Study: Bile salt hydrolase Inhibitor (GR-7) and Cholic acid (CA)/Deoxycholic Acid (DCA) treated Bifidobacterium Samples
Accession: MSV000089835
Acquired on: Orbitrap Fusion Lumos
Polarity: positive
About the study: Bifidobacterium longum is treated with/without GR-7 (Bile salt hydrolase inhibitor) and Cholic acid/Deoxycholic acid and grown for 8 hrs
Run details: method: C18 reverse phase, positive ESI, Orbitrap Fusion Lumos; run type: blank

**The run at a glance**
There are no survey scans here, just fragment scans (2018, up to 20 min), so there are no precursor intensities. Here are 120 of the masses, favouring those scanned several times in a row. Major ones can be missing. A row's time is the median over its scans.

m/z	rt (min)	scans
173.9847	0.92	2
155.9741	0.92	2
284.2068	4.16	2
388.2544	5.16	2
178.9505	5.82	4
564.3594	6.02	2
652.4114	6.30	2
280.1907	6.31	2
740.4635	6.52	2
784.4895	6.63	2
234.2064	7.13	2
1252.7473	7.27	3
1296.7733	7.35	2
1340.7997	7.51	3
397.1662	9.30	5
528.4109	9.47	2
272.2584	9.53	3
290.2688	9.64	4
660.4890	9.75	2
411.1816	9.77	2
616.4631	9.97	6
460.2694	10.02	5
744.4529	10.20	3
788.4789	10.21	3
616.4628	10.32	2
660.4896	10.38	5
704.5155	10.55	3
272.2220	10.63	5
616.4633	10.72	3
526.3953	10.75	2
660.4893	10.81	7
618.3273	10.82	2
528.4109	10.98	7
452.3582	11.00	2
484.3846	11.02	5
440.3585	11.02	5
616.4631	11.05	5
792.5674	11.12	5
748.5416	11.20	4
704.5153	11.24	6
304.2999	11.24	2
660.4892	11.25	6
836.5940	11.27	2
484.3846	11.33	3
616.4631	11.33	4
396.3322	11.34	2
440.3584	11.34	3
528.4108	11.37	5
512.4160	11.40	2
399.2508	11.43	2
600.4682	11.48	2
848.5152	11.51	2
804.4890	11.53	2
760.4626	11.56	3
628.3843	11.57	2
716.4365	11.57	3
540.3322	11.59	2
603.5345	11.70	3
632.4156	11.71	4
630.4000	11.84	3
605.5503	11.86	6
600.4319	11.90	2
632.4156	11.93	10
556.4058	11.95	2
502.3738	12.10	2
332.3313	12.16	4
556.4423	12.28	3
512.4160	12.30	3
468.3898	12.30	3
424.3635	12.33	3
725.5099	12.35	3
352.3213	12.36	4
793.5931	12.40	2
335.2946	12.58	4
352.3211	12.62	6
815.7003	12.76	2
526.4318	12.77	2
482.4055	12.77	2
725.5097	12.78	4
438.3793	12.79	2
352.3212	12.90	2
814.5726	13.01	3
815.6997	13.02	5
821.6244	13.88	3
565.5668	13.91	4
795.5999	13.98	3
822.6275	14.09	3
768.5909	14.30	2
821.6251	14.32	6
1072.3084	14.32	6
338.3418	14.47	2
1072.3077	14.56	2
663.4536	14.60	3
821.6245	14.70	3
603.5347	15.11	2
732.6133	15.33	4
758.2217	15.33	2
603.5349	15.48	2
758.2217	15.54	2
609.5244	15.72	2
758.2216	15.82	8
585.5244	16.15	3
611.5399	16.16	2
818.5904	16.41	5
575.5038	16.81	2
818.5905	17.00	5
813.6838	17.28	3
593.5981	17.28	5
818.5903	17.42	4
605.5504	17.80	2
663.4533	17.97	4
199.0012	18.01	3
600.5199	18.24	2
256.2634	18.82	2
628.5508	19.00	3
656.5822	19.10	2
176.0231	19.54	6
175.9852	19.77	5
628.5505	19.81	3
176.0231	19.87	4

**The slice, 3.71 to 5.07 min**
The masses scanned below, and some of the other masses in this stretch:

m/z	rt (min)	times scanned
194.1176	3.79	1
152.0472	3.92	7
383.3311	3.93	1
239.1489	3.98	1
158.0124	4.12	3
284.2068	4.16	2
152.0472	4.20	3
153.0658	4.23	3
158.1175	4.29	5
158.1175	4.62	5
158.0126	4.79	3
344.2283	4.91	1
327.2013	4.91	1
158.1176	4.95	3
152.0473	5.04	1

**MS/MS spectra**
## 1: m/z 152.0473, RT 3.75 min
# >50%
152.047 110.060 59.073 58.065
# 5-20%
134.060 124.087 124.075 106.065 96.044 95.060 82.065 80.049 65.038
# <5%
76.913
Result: By mass alone: 58.065 C3H8N+.

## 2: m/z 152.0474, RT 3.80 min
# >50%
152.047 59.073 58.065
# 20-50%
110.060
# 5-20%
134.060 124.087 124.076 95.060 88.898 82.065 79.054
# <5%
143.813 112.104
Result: By mass alone: 79.054 C6H7+, 58.065 C3H8N+.

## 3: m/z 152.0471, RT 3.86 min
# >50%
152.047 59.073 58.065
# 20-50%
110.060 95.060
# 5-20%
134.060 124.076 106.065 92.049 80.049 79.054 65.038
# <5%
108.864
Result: By mass alone: 80.049 C5H6N+, 79.054 C6H7+, 58.065 C3H8N+.

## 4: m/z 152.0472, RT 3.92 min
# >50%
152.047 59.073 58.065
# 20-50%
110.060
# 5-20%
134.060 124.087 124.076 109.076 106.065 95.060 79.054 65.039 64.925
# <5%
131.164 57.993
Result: By mass alone: 79.054 C6H7+, 58.065 C3H8N+.

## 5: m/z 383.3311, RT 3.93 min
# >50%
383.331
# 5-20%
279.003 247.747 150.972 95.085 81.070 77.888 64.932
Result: Assigned product ions: 95.085 C7H11+, 81.070 C6H9+. Ion formula probably C27H43O+.

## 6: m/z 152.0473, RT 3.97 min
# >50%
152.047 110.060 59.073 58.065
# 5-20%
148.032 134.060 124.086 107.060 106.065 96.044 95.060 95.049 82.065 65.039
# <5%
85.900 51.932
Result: By mass alone: 96.044 C5H6NO+, 95.049 C6H7O+, 58.065 C3H8N+.

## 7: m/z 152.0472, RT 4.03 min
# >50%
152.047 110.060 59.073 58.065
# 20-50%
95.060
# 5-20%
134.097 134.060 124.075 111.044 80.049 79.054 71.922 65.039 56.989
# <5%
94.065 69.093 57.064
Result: By mass alone: 111.044 C6H7O2+, 80.049 C5H6N+, 79.054 C6H7+, 58.065 C3H8N+.

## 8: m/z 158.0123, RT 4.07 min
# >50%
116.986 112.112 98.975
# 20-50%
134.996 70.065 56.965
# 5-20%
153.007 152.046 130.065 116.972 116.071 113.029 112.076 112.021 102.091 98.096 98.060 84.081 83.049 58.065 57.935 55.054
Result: Probably not a sample metabolite as such: calcium adduct ion, CaC4H8NO3+. Estimated probability 0.71.

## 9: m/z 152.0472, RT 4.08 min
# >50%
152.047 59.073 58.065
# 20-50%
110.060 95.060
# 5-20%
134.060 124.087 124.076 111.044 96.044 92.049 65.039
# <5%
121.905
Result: By mass alone: 111.044 C6H7O2+, 96.044 C5H6NO+, 58.065 C3H8N+.

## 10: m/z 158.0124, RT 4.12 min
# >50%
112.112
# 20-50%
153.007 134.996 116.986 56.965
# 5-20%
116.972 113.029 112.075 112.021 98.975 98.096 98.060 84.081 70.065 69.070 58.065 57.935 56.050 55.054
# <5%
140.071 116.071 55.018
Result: Probably not a sample metabolite as such: calcium adduct ion, CaC4H8NO3+. Estimated probability 0.71.

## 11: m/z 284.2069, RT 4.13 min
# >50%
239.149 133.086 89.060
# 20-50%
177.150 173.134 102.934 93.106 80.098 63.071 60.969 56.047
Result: Losses from the precursor: C2H7N to 239.149. Ion formula probably C12H30NO6+. This spectrum alone may not be enough to confirm it.

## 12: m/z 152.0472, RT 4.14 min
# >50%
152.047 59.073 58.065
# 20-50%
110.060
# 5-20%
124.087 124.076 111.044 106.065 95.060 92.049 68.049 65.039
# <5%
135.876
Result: By mass alone: 111.044 C6H7O2+, 68.049 C4H6N+, 58.065 C3H8N+.

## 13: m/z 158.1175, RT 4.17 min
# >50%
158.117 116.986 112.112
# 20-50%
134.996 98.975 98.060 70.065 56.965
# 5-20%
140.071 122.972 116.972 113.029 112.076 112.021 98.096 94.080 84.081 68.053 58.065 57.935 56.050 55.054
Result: Losses from the precursor: CH2O2 to 112.112, C2H6O to 112.076, C2H4O2 to 98.096. Ion C8H16NO2+, likely [M+H]+ of C8H15NO2; structure open.

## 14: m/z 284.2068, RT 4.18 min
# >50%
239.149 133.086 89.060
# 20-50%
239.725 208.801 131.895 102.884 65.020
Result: Losses from the precursor: C2H7N to 239.149. Ion formula probably C12H30NO6+. This spectrum alone may not be enough to confirm it.

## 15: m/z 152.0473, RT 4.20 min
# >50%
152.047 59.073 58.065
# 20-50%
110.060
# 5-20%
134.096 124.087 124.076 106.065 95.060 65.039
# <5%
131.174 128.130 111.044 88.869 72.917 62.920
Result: By mass alone: 58.065 C3H8N+.

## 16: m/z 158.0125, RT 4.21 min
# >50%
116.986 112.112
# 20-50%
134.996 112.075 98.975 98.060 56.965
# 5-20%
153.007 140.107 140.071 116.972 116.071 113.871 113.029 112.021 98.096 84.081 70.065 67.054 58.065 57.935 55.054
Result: Probably not a sample metabolite as such: calcium adduct ion, CaC4H8NO3+. Estimated probability 0.71.

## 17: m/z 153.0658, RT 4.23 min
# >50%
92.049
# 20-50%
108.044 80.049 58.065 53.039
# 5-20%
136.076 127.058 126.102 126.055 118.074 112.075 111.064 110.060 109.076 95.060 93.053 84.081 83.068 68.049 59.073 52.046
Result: Losses from the precursor: CO2 to 109.076, CH3NO to 108.044. [M+H]+ of C7H8N2O2; a weak lead is N1-Methyl-4-pyridone-3-carboxamide, Cn1ccc(=O)c(C(N)=O)c1 or something close to it. Estimated probability 0.64.
Ranked candidates for C7H8N2O2 [M+H]+:
- N1-Methyl-4-pyridone-3-carboxamide, Cn1ccc(=O)c(C(N)=O)c1, p=0.34
- not listed, p=0.66

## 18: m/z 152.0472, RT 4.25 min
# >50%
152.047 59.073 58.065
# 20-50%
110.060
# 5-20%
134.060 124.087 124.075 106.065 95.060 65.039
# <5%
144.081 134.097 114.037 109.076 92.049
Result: By mass alone: 58.065 C3H8N+.

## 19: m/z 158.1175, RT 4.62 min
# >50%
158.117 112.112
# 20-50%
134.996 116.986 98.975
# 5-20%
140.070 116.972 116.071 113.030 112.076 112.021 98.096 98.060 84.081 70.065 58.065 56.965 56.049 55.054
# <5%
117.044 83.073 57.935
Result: Losses from the precursor: CH2O2 to 112.112, C2H4O2 to 98.096. Fragment formulas: 112.112 C7H14N+, 98.060 C5H8NO+. Ion C8H16NO2+, likely [M+H]+ of C8H15NO2; structure open. Estimated probability 0.82. Class: Carboxylic acids and derivatives.

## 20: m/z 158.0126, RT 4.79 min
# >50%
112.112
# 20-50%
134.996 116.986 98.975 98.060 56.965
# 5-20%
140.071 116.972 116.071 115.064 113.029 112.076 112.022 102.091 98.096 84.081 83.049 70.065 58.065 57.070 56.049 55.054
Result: Probably not a sample metabolite as such: calcium adduct ion, CaC4H8NO3+. Estimated probability 0.71.

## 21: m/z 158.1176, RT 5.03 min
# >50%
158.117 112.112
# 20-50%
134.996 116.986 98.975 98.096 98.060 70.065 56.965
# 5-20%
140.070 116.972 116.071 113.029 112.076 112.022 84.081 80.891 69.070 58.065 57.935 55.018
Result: Losses from the precursor: CH2O2 to 112.112, C2H6O to 112.076, C2H4O2 to 98.096. Ion C8H16NO2+, likely [M+H]+ of C8H15NO2; structure open. Estimated probability 0.82. Class: Carboxylic acids and derivatives.

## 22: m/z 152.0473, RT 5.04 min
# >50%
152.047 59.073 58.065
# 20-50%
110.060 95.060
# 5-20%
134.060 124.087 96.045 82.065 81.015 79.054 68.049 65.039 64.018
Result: By mass alone: 96.045 C5H6NO+, 79.054 C6H7+, 64.018 C4H2N+, 58.065 C3H8N+.

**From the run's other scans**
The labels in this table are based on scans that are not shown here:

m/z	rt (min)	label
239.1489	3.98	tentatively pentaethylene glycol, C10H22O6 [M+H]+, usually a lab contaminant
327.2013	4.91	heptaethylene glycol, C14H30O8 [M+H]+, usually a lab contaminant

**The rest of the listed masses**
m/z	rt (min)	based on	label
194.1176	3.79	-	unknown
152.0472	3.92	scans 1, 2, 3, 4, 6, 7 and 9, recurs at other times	unknown (perhaps background, or a peak's tail)
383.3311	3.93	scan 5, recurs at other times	tentatively C27H43O+ (perhaps background, or a peak's tail)
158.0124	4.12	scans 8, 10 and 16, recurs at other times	probably a calcium adduct ion (perhaps background, or a peak's tail)
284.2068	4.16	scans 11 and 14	tentatively C12H30NO6+
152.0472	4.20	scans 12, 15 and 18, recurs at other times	unknown (perhaps background, or a peak's tail)
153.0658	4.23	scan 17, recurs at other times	tentatively N1-Methyl-4-pyridone-3-carboxamide or an isomer, C7H8N2O2 [M+H]+ (perhaps background, or a peak's tail)
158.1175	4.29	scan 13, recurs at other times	probably C8H15NO2 [M+H]+ (perhaps background, or a peak's tail)
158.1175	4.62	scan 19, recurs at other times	probably C8H15NO2 [M+H]+ (perhaps background, or a peak's tail)
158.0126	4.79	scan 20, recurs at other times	probably a calcium adduct ion (perhaps background, or a peak's tail)
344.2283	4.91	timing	probably [M+NH4]+ of the molecule that gives 327.2013 (heptaethylene glycol), usually a lab contaminant
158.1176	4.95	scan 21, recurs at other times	probably C8H15NO2 [M+H]+ (perhaps background, or a peak's tail)
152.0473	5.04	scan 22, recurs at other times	unknown (perhaps background, or a peak's tail)

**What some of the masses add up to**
- At 4.91 min, 2 masses probably come from one molecule, heptaethylene glycol (C14H30O8), usually a lab contaminant: 327.2013 [M+H]+ and 344.2283 [M+NH4]+.